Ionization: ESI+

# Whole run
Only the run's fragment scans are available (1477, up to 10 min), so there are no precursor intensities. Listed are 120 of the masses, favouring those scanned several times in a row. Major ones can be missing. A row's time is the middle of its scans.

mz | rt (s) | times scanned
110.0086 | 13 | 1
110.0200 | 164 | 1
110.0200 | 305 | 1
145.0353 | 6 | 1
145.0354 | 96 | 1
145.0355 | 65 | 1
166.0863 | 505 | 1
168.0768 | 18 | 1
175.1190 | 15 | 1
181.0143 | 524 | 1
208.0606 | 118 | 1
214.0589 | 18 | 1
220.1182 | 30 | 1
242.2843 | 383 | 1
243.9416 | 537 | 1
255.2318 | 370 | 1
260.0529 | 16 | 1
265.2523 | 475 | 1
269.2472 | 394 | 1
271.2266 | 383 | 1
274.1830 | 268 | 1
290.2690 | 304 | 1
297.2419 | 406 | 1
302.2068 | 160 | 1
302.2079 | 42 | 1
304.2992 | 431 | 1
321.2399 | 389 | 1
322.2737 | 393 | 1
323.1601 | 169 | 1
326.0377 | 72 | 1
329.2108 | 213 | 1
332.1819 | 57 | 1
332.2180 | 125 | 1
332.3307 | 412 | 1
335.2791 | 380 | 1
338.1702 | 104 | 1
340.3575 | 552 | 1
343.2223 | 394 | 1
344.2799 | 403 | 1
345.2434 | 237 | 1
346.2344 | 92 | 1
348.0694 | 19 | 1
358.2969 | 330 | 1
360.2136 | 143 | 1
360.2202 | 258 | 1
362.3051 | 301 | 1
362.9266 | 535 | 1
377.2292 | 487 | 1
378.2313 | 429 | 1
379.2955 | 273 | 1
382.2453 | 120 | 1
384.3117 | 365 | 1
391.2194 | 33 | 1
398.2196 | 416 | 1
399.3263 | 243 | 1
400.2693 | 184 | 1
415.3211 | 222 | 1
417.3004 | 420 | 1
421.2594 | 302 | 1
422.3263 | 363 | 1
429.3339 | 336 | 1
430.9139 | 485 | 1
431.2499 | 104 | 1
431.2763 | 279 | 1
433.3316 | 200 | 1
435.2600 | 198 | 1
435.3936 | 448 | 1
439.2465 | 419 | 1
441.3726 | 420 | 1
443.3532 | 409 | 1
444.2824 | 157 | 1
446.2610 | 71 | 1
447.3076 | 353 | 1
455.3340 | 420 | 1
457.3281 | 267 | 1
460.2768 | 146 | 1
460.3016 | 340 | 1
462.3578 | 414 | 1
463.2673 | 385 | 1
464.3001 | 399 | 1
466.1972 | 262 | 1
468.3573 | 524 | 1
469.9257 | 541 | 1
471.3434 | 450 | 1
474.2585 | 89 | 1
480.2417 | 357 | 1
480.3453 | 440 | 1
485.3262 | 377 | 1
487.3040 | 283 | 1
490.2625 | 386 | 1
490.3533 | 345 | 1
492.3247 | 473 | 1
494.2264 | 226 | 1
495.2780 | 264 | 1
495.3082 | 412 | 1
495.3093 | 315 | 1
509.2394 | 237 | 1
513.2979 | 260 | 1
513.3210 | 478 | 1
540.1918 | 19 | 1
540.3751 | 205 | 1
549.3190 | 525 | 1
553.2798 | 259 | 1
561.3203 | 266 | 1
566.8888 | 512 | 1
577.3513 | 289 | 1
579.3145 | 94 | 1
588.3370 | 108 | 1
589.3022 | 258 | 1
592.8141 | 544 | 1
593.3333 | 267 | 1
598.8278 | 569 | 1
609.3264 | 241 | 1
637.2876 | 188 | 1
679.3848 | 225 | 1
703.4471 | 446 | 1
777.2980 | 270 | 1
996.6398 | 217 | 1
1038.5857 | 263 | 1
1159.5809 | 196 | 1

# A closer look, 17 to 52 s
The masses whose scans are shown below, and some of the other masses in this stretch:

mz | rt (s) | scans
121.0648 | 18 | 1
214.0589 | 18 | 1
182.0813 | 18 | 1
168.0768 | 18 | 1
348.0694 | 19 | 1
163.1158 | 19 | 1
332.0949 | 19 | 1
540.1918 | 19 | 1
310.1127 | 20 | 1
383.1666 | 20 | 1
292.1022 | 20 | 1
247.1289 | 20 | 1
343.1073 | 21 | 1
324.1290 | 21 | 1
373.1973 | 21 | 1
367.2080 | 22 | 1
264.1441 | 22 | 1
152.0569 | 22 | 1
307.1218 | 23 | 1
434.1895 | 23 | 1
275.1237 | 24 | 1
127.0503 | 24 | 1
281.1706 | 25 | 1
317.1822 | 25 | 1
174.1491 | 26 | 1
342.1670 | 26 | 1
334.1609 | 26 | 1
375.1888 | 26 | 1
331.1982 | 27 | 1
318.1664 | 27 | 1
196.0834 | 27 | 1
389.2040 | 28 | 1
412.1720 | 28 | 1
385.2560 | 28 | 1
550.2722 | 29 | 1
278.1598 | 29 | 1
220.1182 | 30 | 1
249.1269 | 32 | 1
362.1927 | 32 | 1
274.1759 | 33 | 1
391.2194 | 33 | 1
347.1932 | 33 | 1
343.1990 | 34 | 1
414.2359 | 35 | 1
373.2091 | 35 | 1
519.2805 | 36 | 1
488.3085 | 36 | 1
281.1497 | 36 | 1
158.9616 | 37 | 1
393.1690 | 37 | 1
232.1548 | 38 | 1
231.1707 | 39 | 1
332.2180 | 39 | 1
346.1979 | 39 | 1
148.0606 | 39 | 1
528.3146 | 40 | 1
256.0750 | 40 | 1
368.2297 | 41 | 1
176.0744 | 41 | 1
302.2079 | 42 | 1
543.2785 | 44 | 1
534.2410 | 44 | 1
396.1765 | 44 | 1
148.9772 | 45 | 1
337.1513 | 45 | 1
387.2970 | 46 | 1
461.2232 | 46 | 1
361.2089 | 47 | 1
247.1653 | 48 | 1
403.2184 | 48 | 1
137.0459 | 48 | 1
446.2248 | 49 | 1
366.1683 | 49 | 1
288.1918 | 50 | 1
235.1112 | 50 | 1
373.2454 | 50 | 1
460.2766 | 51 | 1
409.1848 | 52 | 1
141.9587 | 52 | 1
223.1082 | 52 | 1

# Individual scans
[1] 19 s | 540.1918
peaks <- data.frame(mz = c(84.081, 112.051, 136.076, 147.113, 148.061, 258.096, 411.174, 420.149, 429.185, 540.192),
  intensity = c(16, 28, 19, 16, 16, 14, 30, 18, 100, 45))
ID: Small ions: 84.081 C5H10N+. Formula: undetermined. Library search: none.

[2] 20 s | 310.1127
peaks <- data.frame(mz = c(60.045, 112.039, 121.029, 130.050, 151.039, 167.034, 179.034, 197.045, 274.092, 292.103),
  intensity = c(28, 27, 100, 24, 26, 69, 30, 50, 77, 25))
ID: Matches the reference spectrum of N-acetylneuraminate. Formula C11H19NO9, ion [M+H]+, structure CC(=O)NC1C(O)CC(O)(C(=O)O)OC1C(O)C(O)CO. Ambiguous: Aceneuramic acid (CC(=O)NC(C(O)CC(=O)C(=O)O)C(O)C(O)C(O)CO) fits too.
Peak formulas, by exact mass: m/z 60.045 C2H6NO+; m/z 112.039 C5H6NO2+ (C6H14O7 lost); m/z 121.029 C7H5O2+; m/z 130.050 C5H8NO3+ (C6H12O6 lost); m/z 151.039 C8H7O3+; m/z 167.034 C8H7O4+; m/z 179.034 C9H7O4+; m/z 197.045 C9H9O5+; m/z 274.092 C11H16NO7+ (2 H2O lost); m/z 292.103 C11H18NO8+ (H2O lost)

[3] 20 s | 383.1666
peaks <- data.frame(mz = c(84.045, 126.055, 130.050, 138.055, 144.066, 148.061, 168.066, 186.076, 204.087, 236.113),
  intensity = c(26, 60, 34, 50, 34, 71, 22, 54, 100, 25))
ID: Formula C14H26N2O10 ([M+H]+), rings plus double bonds: 3. No structure assigned.
Peak formulas, by exact mass: m/z 84.045 C4H6NO+; m/z 126.055 C6H8NO2+; m/z 130.050 C5H8NO3+; m/z 138.055 C7H8NO2+; m/z 144.066 C6H10NO3+; m/z 148.061 C5H10NO4+; m/z 168.066 C8H10NO3+; m/z 186.076 C8H12NO4+ (C6H15NO6 lost); m/z 204.087 C8H14NO5+ (C6H13NO5 lost); m/z 236.113 C9H18NO6+ (C5H9NO4 lost)

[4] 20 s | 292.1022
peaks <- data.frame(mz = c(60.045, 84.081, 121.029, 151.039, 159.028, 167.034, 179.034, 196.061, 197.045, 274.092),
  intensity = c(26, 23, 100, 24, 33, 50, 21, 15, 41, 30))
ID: Appears at about the same time as scan 2, and the two masses fit one molecule, C11H19NO9, as [M+H]+ there and [M+H-H2O]+ here. So this ion is probably C11H18NO8+.
Peak formulas, by exact mass: m/z 60.045 C2H6NO+; m/z 84.081 C5H10N+; m/z 121.029 C7H5O2+; m/z 151.039 C8H7O3+; m/z 159.028 C6H7O5+ (C5H11NO3 lost); m/z 167.034 C8H7O4+; m/z 179.034 C9H7O4+; m/z 196.061 C9H10NO4+; m/z 197.045 C9H9O5+; m/z 274.092 C11H16NO7+ (H2O lost)

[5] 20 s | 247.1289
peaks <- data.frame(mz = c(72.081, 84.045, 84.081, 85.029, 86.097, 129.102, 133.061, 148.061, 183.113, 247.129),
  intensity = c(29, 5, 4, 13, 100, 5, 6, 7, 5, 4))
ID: Likely formula C10H18N2O5 ([M+H]+, ion C10H19N2O5+). (p = 0.98).
Peak formulas, by exact mass: m/z 72.081 C4H10N+ (C6H9NO5 lost); m/z 84.045 C4H6NO+ (C6H13NO4 lost); m/z 84.081 C5H10N+ (C5H9NO5 lost); m/z 85.029 C4H5O2+ (C6H14N2O3 lost); m/z 86.097 C5H12N+ (C5H7NO5 lost); m/z 129.102 C6H13N2O+ (C4H6O4 lost); m/z 133.061 C4H9N2O3+ (C6H10O2 lost); m/z 148.061 C5H10NO4+ (C5H9NO lost); m/z 183.113 C9H15N2O2+ (CH2O2 + H2O lost); m/z 247.129 precursor
Possible structures for C10H18N2O5 [M+H]+ (probability): Ile-Asp, CCC(C)C(N)C(=O)NC(CC(=O)O)C(=O)O 13%; Leu-Asp, CC(C)CC(N)C(=O)NC(CC(=O)O)C(=O)O 11%; Asp-Ile, CCC(C)C(NC(=O)C(N)CC(=O)O)C(=O)O 7%; something else 69%

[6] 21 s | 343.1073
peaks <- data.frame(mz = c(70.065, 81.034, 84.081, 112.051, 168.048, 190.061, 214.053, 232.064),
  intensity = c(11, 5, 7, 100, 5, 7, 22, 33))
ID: Likely formula C13H18N4O5S ([M+H]+, ion C13H19N4O5S+). (p = 0.84).
Peak formulas, by exact mass: m/z 70.065 C4H8N+; m/z 81.034 C5H5O+; m/z 84.081 C5H10N+; m/z 112.051 C4H6N3O+; m/z 168.048 C8H10NOS+ (C5H9N3O4 lost); m/z 190.061 C9H8N3O2+ (C4H11NO3S lost); m/z 214.053 C9H12NO3S+ (C4H7N3O2 lost); m/z 232.064 C9H14NO4S+ (C4H5N3O lost)
Possible structures for C13H18N4O5S [M+H]+ (probability): Nc1ccn(C2OC(CSCCC(N)C(=O)O)=CC2O)c(=O)n1 44%; something else 56%

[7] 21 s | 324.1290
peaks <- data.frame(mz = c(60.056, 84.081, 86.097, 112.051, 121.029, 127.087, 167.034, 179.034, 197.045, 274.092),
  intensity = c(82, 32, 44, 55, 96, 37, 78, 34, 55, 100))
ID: [M+H]+ of C12H21NO9; a weak lead is COC1(C(=O)O)CC(O)C(NC(C)=O)C(C(O)C(O)CO)O1 or something close to it. (p = 0.51). Likely class: Organooxygen compounds.
Peak formulas, by exact mass: m/z 84.081 C5H10N+; m/z 86.097 C5H12N+; m/z 121.029 C7H5O2+; m/z 167.034 C8H7O4+; m/z 179.034 C9H7O4+; m/z 197.045 C9H9O5+; m/z 274.092 C11H16NO7+
Possible structures for C12H21NO9 [M+H]+ (probability): COC1(C(=O)O)CC(O)C(NC(C)=O)C(C(O)C(O)CO)O1 32%; COC1CC(O)(C(=O)O)OC(C(O)C(O)CO)C1NC(C)=O 5%; COC(CO)C(O)C1OC(O)(C(=O)O)CC(O)C1NC(C)=O 3%; something else 60%

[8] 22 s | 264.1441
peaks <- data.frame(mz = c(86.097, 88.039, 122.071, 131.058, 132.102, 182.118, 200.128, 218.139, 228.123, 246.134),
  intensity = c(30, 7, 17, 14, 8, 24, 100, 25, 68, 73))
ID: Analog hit: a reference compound | CC(C)CC(NC(C=O)C(O)C(O)C(O)CO)C(=O)O | [M+H]+ | delta -30.0106 | -CH2O. So [M+H]+ of C11H21NO6. The link is tentative.
Peak formulas, by exact mass: m/z 86.097 C5H12N+ (C6H10O6 lost); m/z 88.039 C3H6NO2+ (C8H16O4 lost); m/z 132.102 C6H14NO2+ (C5H8O4 lost); m/z 182.118 C10H16NO2+; m/z 200.128 C10H18NO3+ (CH2O2 + H2O lost); m/z 218.139 C10H20NO4+ (CH2O2 lost); m/z 228.123 C11H18NO4+ (2 H2O lost); m/z 246.134 C11H20NO5+ (H2O lost)

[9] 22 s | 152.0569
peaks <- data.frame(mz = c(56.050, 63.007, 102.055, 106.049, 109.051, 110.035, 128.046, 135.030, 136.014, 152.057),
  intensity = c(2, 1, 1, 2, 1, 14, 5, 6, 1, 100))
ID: Ion formula C5H6N5O+; adduct and structure open. (p = 1.00).
Peak formulas, by exact mass: m/z 56.050 C3H6N+ (C2N4O lost); m/z 109.051 C4H5N4+ (HNCO lost); m/z 110.035 C4H4N3O+ (CH2N2 lost); m/z 135.030 C5H3N4O+ (NH3 lost); m/z 152.057 precursor

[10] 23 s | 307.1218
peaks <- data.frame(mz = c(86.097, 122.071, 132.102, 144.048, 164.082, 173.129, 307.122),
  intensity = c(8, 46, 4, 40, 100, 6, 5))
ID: Likely formula C14H19N4O2S ([M]+, ion C14H19N4O2S+). (p = 0.96). Likely class: Diazines.
Peak formulas, by exact mass: m/z 86.097 C5H12N+; m/z 122.071 C6H8N3+ (C8H11NO2S lost); m/z 132.102 C6H14NO2+ (C8H5N3S lost); m/z 144.048 C6H10NOS+ (C8H9N3O lost); m/z 164.082 C8H10N3O+ (C6H9NOS lost); m/z 307.122 precursor
Possible structures for C14H19N4O2S [M]+ (probability): CC(=O)Nc1nc(C)ncc1C[n+]1csc(CCO)c1C (in silico) 20%; CC(=O)OCCc1sc[n+](Cc2cnc(C)nc2N)c1C 9%; CC(=O)Nc1ccc(C[n+]2csc(CCO)c2C)c(N)n1 3%; something else 68%

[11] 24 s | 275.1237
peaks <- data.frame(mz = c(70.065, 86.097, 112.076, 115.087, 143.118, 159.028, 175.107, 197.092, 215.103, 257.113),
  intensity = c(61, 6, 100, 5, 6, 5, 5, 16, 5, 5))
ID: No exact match. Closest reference: 2,5-Bis(acetylamino)pentanoic acid, CC(=O)NCCCC(NC(C)=O)C(=O)O ([M+H]+ 217.1183), shifted by +58.0055 (+C2H2O2). So [M+H]+ of C11H18N2O6. Treat the relationship as a lead only.
Peak formulas, by exact mass: m/z 70.065 C4H8N+; m/z 86.097 C5H12N+ (C6H7NO6 lost); m/z 112.076 C6H10NO+ (C5H9NO5 lost); m/z 115.087 C5H11N2O+ (C6H8O5 lost); m/z 143.118 C7H15N2O+ (C4H4O5 lost); m/z 175.107 C7H15N2O3+ (C4H4O3 lost); m/z 197.092 C9H13N2O3+ (C2H6O3 lost); m/z 215.103 C9H15N2O4+ (C2H4O2 lost); m/z 257.113 C11H17N2O5+ (H2O lost)

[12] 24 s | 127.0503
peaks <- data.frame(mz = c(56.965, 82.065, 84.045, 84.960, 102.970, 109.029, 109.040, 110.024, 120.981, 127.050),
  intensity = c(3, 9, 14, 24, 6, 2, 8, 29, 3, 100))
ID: [M+H]+ of C5H6N2O2, probably Thymine, Cc1cnc(O)nc1O. (p = 0.86).
Peak formulas, by exact mass: m/z 84.045 C4H6NO+ (HNCO lost); m/z 109.040 C5H5N2O+ (H2O lost); m/z 110.024 C5H4NO2+ (NH3 lost); m/z 127.050 precursor
Possible structures for C5H6N2O2 [M+H]+ (probability): Thymine, Cc1cnc(O)nc1O 86%; something else 14%

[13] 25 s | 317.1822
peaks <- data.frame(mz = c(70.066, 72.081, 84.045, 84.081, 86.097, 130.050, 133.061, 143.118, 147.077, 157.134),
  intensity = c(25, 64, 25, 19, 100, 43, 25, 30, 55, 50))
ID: Likely formula C13H24N4O5 ([M+H]+, ion C13H25N4O5+). (p = 0.98).
Peak formulas, by exact mass: m/z 70.066 C4H8N+; m/z 72.081 C4H10N+; m/z 84.045 C4H6NO+; m/z 84.081 C5H10N+; m/z 86.097 C5H12N+; m/z 130.050 C5H8NO3+ (C8H17N3O2 lost); m/z 133.061 C4H9N2O3+ (C9H16N2O2 lost); m/z 143.118 C7H15N2O+ (C6H10N2O4 lost); m/z 147.077 C5H11N2O3+ (C8H14N2O2 lost); m/z 157.134 C8H17N2O+ (C5H8N2O4 lost)

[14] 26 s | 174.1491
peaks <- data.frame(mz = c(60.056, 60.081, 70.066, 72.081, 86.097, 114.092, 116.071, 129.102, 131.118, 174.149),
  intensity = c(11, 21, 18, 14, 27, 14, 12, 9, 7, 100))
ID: Ion formula C9H20NO2+; adduct and structure open. (p = 1.00).
Peak formulas, by exact mass: m/z 60.081 C3H10N+ (C6H10O2 lost); m/z 70.066 C4H8N+ (C5H12O2 lost); m/z 72.081 C4H10N+ (C5H10O2 lost); m/z 86.097 C5H12N+ (C4H8O2 lost); m/z 114.092 C6H12NO+ (C3H8O lost); m/z 116.071 C5H10NO2+ (C4H10 lost); m/z 174.149 precursor

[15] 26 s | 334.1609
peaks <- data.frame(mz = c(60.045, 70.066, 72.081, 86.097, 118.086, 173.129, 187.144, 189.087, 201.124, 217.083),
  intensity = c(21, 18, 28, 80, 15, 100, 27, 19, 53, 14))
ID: Likely formula C13H23N3O7 ([M+H]+, ion C13H24N3O7+). (p = 0.96).
Peak formulas, by exact mass: m/z 60.045 C2H6NO+; m/z 70.066 C4H8N+; m/z 72.081 C4H10N+; m/z 86.097 C5H12N+; m/z 118.086 C5H12NO2+; m/z 173.129 C8H17N2O2+ (C5H7NO5 lost); m/z 187.144 C9H19N2O2+ (C4H5NO5 lost); m/z 189.087 C7H13N2O4+ (C6H11NO3 lost); m/z 201.124 C9H17N2O3+ (C4H7NO4 lost); m/z 217.083 C8H13N2O5+ (C5H11NO2 lost)

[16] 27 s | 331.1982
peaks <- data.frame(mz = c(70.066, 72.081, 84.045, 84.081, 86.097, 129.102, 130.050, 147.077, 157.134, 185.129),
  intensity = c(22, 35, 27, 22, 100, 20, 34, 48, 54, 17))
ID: Likely formula C14H26N4O5 ([M+H]+, ion C14H27N4O5+). A better scan would help confirm this. (p = 0.90).
Peak formulas, by exact mass: m/z 70.066 C4H8N+; m/z 72.081 C4H10N+; m/z 84.045 C4H6NO+; m/z 84.081 C5H10N+; m/z 86.097 C5H12N+; m/z 129.102 C6H13N2O+; m/z 130.050 C5H8NO3+; m/z 147.077 C5H11N2O3+ (C9H16N2O2 lost); m/z 157.134 C8H17N2O+ (C6H10N2O4 lost); m/z 185.129 C9H17N2O2+ (C5H10N2O3 lost)
Possible structures for C14H26N4O5 [M+H]+ (probability): Ala-Leu-Gln, CC(C)CC(NC(=O)C(C)N)C(=O)NC(CCC(N)=O)C(=O)O 8%; Ile-Ala-Gln, CCC(C)C(N)C(=O)NC(C)C(=O)NC(CCC(N)=O)C(=O)O 4%; Leu-Ala-Gln, CC(C)CC(N)C(=O)NC(C)C(=O)NC(CCC(N)=O)C(=O)O 4%; Ala-Ile-Gln, CCC(C)C(NC(=O)C(C)N)C(=O)NC(CCC(N)=O)C(=O)O 4%; something else 80%

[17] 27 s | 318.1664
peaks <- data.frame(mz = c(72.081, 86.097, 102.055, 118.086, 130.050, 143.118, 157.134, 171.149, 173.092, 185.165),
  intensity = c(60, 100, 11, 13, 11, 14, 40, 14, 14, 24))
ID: Likely formula C13H23N3O6 ([M+H]+, ion C13H24N3O6+). (p = 0.97).
Peak formulas, by exact mass: m/z 72.081 C4H10N+; m/z 86.097 C5H12N+; m/z 102.055 C4H8NO2+; m/z 118.086 C5H12NO2+; m/z 130.050 C5H8NO3+ (C8H16N2O3 lost); m/z 143.118 C7H15N2O+ (C6H9NO5 lost); m/z 157.134 C8H17N2O+ (C5H7NO5 lost); m/z 171.149 C9H19N2O+ (C4H5NO5 lost); m/z 173.092 C7H13N2O3+ (C6H11NO3 lost); m/z 185.165 C10H21N2O+ (C3H3NO5 lost)
Possible structures for C13H23N3O6 [M+H]+ (probability): Ala-Val-Glu, CC(N)C(=O)NC(C(=O)NC(CCC(=O)O)C(=O)O)C(C)C 9%; Val-Ala-Glu, CC(NC(=O)C(N)C(C)C)C(=O)NC(CCC(=O)O)C(=O)O 7%; Gly-Ile-Glu, CCC(C)C(NC(=O)CN)C(=O)NC(CCC(=O)O)C(=O)O 3%; something else 81%

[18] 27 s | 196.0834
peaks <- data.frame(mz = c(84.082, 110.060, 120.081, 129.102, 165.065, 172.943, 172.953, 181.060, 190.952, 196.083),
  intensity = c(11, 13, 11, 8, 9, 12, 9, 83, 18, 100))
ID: Best ion formula, uncertain: C7H10N5O2+. The call may need more than this one scan. (p = 0.71).
Peak formulas, by exact mass: m/z 165.065 C6H7N5O+•; m/z 181.060 C6H7N5O2+•; m/z 196.083 precursor

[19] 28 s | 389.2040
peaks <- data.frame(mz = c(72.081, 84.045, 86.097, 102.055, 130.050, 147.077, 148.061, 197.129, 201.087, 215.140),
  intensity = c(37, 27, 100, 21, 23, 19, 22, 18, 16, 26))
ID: Likely formula C16H28N4O7 ([M+H]+, ion C16H29N4O7+). (p = 0.95). Likely class: Polypeptides.
Peak formulas, by exact mass: m/z 72.081 C4H10N+; m/z 84.045 C4H6NO+; m/z 86.097 C5H12N+; m/z 102.055 C4H8NO2+; m/z 130.050 C5H8NO3+; m/z 147.077 C5H11N2O3+; m/z 148.061 C5H10NO4+; m/z 197.129 C10H17N2O2+ (C6H12N2O5 lost); m/z 201.087 C8H13N2O4+ (C8H16N2O3 lost); m/z 215.140 C10H19N2O3+ (C6H10N2O4 lost)

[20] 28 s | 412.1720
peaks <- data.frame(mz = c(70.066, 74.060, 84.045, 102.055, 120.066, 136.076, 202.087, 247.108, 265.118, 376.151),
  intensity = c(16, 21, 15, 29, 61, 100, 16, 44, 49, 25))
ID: Likely formula C18H25N3O8 ([M+H]+, ion C18H26N3O8+). (p = 0.80).
Peak formulas, by exact mass: m/z 70.066 C4H8N+; m/z 74.060 C3H8NO+; m/z 84.045 C4H6NO+; m/z 102.055 C4H8NO2+; m/z 120.066 C4H10NO3+; m/z 136.076 C8H10NO+; m/z 202.087 C12H12NO2+; m/z 247.108 C13H15N2O3+ (C5H11NO5 lost); m/z 265.118 C13H17N2O4+ (C5H9NO4 lost); m/z 376.151 C18H22N3O6+ (2 H2O lost)
Possible structures for C18H25N3O8 [M+H]+ (probability): Glu-Tyr-Thr, CC(O)C(NC(=O)C(Cc1ccc(O)cc1)NC(=O)C(N)CCC(=O)O)C(=O)O 21%; Tyr-Glu-Thr, CC(O)C(NC(=O)C(CCC(=O)O)NC(=O)C(N)Cc1ccc(O)cc1)C(=O)O 10%; Thr-Tyr-Glu, CC(O)C(N)C(=O)NC(Cc1ccc(O)cc1)C(=O)NC(CCC(=O)O)C(=O)O 5%; Tyr-Thr-Glu, CC(O)C(NC(=O)C(N)Cc1ccc(O)cc1)C(=O)NC(CCC(=O)O)C(=O)O 4%; something else 60%

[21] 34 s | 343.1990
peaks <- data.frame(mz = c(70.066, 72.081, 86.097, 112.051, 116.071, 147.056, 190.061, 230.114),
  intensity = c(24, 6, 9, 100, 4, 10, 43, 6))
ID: Likely formula C15H26N4O5 ([M+H]+, ion C15H27N4O5+). A better scan would help confirm this. (p = 0.78).
Peak formulas, by exact mass: m/z 70.066 C4H8N+; m/z 72.081 C4H10N+; m/z 86.097 C5H12N+; m/z 112.051 C4H6N3O+; m/z 116.071 C5H10NO2+; m/z 147.056 C8H7N2O+; m/z 230.114 C9H16N3O4+ (C6H11NO lost)
Possible structures for C15H26N4O5 [M+H]+ (probability): Leu-Asn-Pro, CC(C)CC(N)C(=O)NC(CC(N)=O)C(=O)N1CCCC1C(=O)O 4%; Gln-Val-Pro, CC(C)C(NC(=O)C(N)CCC(N)=O)C(=O)N1CCCC1C(=O)O 3%; Asn-Ile-Pro, CCC(C)C(NC(=O)C(N)CC(N)=O)C(=O)N1CCCC1C(=O)O 3%; something else 90%

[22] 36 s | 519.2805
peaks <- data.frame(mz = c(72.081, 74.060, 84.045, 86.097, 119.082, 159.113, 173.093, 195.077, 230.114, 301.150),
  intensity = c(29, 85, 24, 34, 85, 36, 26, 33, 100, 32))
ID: Small ions: 86.097 C5H12N+, 84.045 C4H6NO+, 74.060 C3H8NO+, 72.081 C4H10N+. Tentative formulas, best first: C26H39N4O7+ 0.21. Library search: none.

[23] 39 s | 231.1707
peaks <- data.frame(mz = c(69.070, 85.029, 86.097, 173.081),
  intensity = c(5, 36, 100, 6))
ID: Likely formula C11H22N2O3 ([M+H]+, ion C11H23N2O3+). (p = 0.95). Likely class: Carboxylic acids and derivatives.
Peak formulas, by exact mass: m/z 69.070 C5H9+ (C6H14N2O3 lost); m/z 85.029 C4H5O2+ (C7H18N2O lost); m/z 86.097 C5H12N+ (C6H11NO3 lost)
Possible structures for C11H22N2O3 [M+H]+ (probability): H-Ile-Val-OH, CCC(C)C(N)C(=O)NC(C(=O)O)C(C)C 11%; Leucylvaline, CC(C)CC(N)C(=O)NC(C(=O)O)C(C)C 5%; something else 84%

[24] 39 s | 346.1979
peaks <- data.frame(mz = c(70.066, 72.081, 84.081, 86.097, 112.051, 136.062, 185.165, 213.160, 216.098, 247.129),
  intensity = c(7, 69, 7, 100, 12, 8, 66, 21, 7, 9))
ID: Likely formula C15H27N3O6 ([M+H]+, ion C15H28N3O6+). (p = 0.98). Likely class: Polypeptides.
Peak formulas, by exact mass: m/z 70.066 C4H8N+; m/z 72.081 C4H10N+; m/z 84.081 C5H10N+; m/z 86.097 C5H12N+; m/z 112.051 C4H6N3O+; m/z 185.165 C10H21N2O+ (C5H7NO5 lost); m/z 213.160 C11H21N2O2+ (C4H7NO4 lost); m/z 216.098 C8H14N3O4+ (C7H14O2 lost); m/z 247.129 C10H19N2O5+ (C5H9NO lost)
Possible structures for C15H27N3O6 [M+H]+ (probability): Val-Leu-Asp, CC(C)CC(NC(=O)C(N)C(C)C)C(=O)NC(CC(=O)O)C(=O)O 11%; Val-Ile-Asp, CCC(C)C(NC(=O)C(N)C(C)C)C(=O)NC(CC(=O)O)C(=O)O 5%; Leu-Val-Asp, CC(C)CC(N)C(=O)NC(C(=O)NC(CC(=O)O)C(=O)O)C(C)C 3%; something else 81%

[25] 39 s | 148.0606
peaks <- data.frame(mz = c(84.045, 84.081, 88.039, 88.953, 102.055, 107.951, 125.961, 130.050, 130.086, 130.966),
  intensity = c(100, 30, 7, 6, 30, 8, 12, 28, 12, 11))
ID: [M+H]+ of C5H9NO4, probably glutamic acid, NC(CCC(=O)O)C(=O)O. (p = 0.90).
Peak formulas, by exact mass: m/z 84.045 C4H6NO+ (CH2O2 + H2O lost); m/z 88.039 C3H6NO2+ (C2H4O2 lost); m/z 102.055 C4H8NO2+ (CH2O2 lost); m/z 130.050 C5H8NO3+ (H2O lost)
Possible structures for C5H9NO4 [M+H]+ (probability): glutamic acid, NC(CCC(=O)O)C(=O)O 90%; something else 10%

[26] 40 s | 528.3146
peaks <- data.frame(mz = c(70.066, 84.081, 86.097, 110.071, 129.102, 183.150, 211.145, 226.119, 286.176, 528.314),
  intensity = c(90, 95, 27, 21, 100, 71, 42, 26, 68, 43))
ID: Small ions: 86.097 C5H12N+, 84.081 C5H10N+, 70.066 C4H8N+. Formula: undetermined. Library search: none.

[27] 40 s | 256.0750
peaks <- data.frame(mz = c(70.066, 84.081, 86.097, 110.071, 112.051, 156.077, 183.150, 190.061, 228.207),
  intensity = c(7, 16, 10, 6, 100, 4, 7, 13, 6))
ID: Tentative formulas, best first: C10H14N3O3S+ 0.62. The first would be C10H13N3O3S as [M+H]+. If C10H14N3O3S+: assigned ions: 190.061 C9H8N3O2+, 156.077 C6H10N3O2+, 112.051 C4H6N3O+, 110.071 C5H8N3+, 84.081 C5H10N+, 70.066 C4H8N+. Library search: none.

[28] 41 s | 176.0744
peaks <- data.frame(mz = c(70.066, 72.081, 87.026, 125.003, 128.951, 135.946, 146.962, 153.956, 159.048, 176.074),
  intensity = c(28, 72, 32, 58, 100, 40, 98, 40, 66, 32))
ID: Best ion formula, uncertain: C7H14NO2S+. A better scan would help confirm this. Much of the strong signal is not assigned to this ion.

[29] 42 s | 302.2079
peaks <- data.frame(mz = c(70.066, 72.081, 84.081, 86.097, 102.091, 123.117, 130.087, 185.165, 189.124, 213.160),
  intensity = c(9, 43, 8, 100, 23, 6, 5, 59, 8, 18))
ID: [M+H]+ of C14H27N3O4; a weak lead is Ile-Val-Ala, CCC(C)C(N)C(=O)NC(C(=O)NC(C)C(=O)O)C(C)C or something close to it. (p = 0.51).
Peak formulas, by exact mass: m/z 70.066 C4H8N+; m/z 72.081 C4H10N+; m/z 84.081 C5H10N+; m/z 86.097 C5H12N+; m/z 102.091 C5H12NO+; m/z 123.117 C9H15+ (C5H13N3O4 lost); m/z 130.087 C6H12NO2+ (C8H16N2O2 lost); m/z 185.165 C10H21N2O+ (C4H7NO3 lost); m/z 189.124 C8H17N2O3+ (C6H11NO lost); m/z 213.160 C11H21N2O2+ (C3H7NO2 lost)
Possible structures for C14H27N3O4 [M+H]+ (probability): Ile-Val-Ala, CCC(C)C(N)C(=O)NC(C(=O)NC(C)C(=O)O)C(C)C 24%; Val-Ile-Ala, CCC(C)C(NC(=O)C(N)C(C)C)C(=O)NC(C)C(=O)O 4%; Leu-Val-Ala, CC(C)CC(N)C(=O)NC(C(=O)NC(C)C(=O)O)C(C)C 3%; something else 69%

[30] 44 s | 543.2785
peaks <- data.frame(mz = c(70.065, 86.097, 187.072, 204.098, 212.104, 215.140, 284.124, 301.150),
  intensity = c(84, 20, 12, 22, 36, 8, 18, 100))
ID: Likely formula C23H38N6O9 ([M+H]+, ion C23H39N6O9+). (p = 0.89).
Peak formulas, by exact mass: m/z 70.065 C4H8N+; m/z 86.097 C5H12N+; m/z 204.098 C7H14N3O4+; m/z 212.104 C9H14N3O3+; m/z 215.140 C10H19N2O3+; m/z 284.124 C12H18N3O5+

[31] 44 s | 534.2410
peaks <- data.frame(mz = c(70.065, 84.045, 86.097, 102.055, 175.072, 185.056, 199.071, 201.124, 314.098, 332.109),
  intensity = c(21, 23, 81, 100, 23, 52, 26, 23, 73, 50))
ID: Best ion formula, uncertain: C21H36N5O11+. (p = 0.53).
Peak formulas, by exact mass: m/z 70.065 C4H8N+; m/z 84.045 C4H6NO+; m/z 86.097 C5H12N+; m/z 102.055 C4H8NO2+; m/z 175.072 C6H11N2O4+; m/z 185.056 C7H9N2O4+; m/z 199.071 C8H11N2O4+; m/z 201.124 C9H17N2O3+; m/z 314.098 C12H16N3O7+; m/z 332.109 C12H18N3O8+

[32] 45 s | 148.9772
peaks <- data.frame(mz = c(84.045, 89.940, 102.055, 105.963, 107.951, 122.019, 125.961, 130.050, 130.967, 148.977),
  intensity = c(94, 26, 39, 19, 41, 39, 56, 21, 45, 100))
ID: Probably not a sample metabolite as such: iron adduct ion, FeC2H7NO3+. (p = 0.97)

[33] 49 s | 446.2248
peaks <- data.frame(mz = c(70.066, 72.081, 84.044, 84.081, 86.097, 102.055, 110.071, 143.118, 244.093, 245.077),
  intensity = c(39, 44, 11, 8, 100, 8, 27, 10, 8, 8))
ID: Best ion formula, uncertain: C18H32N5O8+. This ion alone may not settle the call. (p = 0.82).
Peak formulas, by exact mass: m/z 70.066 C4H8N+; m/z 72.081 C4H10N+; m/z 84.044 C4H6NO+; m/z 84.081 C5H10N+; m/z 86.097 C5H12N+; m/z 102.055 C4H8NO2+; m/z 110.071 C5H8N3+; m/z 143.118 C7H15N2O+; m/z 244.093 C9H14N3O5+; m/z 245.077 C9H13N2O6+

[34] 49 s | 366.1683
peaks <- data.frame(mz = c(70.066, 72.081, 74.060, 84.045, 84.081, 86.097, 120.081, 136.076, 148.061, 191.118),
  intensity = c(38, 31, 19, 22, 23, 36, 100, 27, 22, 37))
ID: Small ions: 120.081 C8H10N+, 86.097 C5H12N+, 84.081 C5H10N+, 84.045 C4H6NO+, 74.060 C3H8NO+, 72.081 C4H10N+, 70.066 C4H8N+. Formula: undetermined. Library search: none.

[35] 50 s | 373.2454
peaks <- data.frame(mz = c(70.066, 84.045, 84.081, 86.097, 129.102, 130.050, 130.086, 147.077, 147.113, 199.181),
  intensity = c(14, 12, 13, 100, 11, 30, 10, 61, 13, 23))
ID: [M+H]+ of C17H32N4O5; a weak lead is Ile-Ile-Gln, CCC(C)C(N)C(=O)NC(C(=O)NC(CCC(N)=O)C(=O)O)C(C)CC or something close to it. (p = 0.52).
Peak formulas, by exact mass: m/z 70.066 C4H8N+; m/z 84.045 C4H6NO+; m/z 84.081 C5H10N+; m/z 86.097 C5H12N+; m/z 129.102 C6H13N2O+; m/z 130.050 C5H8NO3+; m/z 130.086 C6H12NO2+; m/z 147.077 C5H11N2O3+; m/z 147.113 C6H15N2O2+; m/z 199.181 C11H23N2O+ (C6H10N2O4 lost)
Possible structures for C17H32N4O5 [M+H]+ (probability): Ile-Ile-Gln, CCC(C)C(N)C(=O)NC(C(=O)NC(CCC(N)=O)C(=O)O)C(C)CC 12%; Ile-Leu-Gln, CCC(C)C(N)C(=O)NC(CC(C)C)C(=O)NC(CCC(N)=O)C(=O)O 4%; Leu-Leu-Gln, CC(C)CC(N)C(=O)NC(CC(C)C)C(=O)NC(CCC(N)=O)C(=O)O 3%; something else 81%

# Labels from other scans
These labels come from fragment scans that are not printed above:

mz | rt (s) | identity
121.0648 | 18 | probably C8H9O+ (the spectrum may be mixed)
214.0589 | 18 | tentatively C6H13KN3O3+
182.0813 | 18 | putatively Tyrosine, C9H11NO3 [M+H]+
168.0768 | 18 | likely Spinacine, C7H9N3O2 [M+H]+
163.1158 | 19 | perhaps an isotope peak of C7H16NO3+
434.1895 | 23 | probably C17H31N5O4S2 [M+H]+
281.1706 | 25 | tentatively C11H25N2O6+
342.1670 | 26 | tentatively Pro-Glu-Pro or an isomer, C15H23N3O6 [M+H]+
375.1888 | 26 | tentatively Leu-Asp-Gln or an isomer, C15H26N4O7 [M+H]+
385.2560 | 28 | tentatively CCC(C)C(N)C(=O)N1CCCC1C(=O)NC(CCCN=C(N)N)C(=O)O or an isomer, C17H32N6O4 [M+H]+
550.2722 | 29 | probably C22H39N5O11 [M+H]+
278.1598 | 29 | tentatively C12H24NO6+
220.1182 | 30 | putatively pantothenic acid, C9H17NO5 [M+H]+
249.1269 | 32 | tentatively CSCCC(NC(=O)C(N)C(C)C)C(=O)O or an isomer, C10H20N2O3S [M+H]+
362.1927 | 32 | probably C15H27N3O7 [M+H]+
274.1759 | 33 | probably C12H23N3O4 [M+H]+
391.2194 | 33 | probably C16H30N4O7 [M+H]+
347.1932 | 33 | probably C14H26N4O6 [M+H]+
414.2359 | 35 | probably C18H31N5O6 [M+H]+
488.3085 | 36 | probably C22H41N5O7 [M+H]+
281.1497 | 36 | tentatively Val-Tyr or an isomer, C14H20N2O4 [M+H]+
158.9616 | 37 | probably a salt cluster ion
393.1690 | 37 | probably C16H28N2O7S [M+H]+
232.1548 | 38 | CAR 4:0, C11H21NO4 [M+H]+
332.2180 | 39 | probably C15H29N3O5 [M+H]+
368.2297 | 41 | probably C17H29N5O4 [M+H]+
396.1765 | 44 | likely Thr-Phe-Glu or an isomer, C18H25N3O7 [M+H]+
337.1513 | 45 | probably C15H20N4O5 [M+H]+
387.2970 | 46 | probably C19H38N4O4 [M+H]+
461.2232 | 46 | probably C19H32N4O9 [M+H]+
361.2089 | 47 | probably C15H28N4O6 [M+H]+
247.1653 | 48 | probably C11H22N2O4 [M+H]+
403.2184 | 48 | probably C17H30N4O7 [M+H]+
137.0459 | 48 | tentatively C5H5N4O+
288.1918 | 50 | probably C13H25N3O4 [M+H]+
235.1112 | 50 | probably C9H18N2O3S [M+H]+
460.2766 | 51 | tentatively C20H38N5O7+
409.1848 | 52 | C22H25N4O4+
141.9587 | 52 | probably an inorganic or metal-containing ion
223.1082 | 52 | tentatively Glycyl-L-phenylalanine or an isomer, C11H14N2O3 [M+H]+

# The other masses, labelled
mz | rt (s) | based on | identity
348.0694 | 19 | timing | probably [M+K]+ of the molecule that gives 310.1127 (putatively N-acetylneuraminate or an isomer)
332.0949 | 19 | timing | probably [M+Na]+ of the molecule that gives 310.1127 (putatively N-acetylneuraminate or an isomer)
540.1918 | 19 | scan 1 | no label
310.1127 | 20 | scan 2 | putatively N-acetylneuraminate or an isomer, C11H19NO9 [M+H]+
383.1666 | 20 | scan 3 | probably C14H26N2O10 [M+H]+
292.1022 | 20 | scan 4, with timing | probably [M+H-H2O]+ of the molecule that gives 310.1127 (putatively N-acetylneuraminate or an isomer)
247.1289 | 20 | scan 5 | probably C10H18N2O5 [M+H]+
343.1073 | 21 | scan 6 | probably C13H18N4O5S [M+H]+
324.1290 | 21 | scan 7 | tentatively COC1(C(=O)O)CC(O)C(NC(C)=O)C(C(O)C(O)CO)O1 or an isomer, C12H21NO9 [M+H]+
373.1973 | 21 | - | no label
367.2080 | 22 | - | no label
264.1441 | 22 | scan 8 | probably C11H21NO6 [M+H]+
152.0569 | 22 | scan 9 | C5H6N5O+
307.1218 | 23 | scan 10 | probably C14H19N4O2S [M]+
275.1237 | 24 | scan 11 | probably C11H18N2O6 [M+H]+
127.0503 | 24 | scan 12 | likely Thymine, C5H6N2O2 [M+H]+
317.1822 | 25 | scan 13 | probably C13H24N4O5 [M+H]+
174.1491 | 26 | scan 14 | C9H20NO2+
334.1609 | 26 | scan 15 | probably C13H23N3O7 [M+H]+
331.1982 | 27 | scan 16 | probably C14H26N4O5 [M+H]+
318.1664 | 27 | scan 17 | probably C13H23N3O6 [M+H]+
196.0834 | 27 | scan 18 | tentatively C7H10N5O2+
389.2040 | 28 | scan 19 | probably C16H28N4O7 [M+H]+
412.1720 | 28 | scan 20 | probably C18H25N3O8 [M+H]+
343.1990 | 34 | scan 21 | probably C15H26N4O5 [M+H]+
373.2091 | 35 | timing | probably [M+H-H2O]+ of the molecule that gives 391.2194 (C16H30N4O7)
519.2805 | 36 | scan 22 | no label
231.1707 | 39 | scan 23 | probably C11H22N2O3 [M+H]+
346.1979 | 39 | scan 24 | probably C15H27N3O6 [M+H]+
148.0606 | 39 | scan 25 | likely glutamic acid, C5H9NO4 [M+H]+
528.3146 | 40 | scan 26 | no label
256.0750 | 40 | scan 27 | no label
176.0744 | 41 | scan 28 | tentatively C7H14NO2S+ (the spectrum may be mixed)
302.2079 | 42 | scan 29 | tentatively Ile-Val-Ala or an isomer, C14H27N3O4 [M+H]+
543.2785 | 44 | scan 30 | probably C23H38N6O9 [M+H]+
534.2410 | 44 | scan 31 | tentatively C21H36N5O11+
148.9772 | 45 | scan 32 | probably an iron adduct ion
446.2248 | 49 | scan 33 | tentatively C18H32N5O8+
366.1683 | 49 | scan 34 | no label
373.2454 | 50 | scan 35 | tentatively Ile-Ile-Gln or an isomer, C17H32N4O5 [M+H]+

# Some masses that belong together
- At 20 s, 4 masses probably come from one molecule, putatively N-acetylneuraminate or an isomer (C11H19NO9): 310.1127 [M+H]+, 332.0949 [M+Na]+, 348.0694 [M+K]+ and 292.1022 [M+H-H2O]+.
- At 33 s, 2 masses probably come from one molecule, C16H30N4O7: 391.2194 [M+H]+ and 373.2091 [M+H-H2O]+.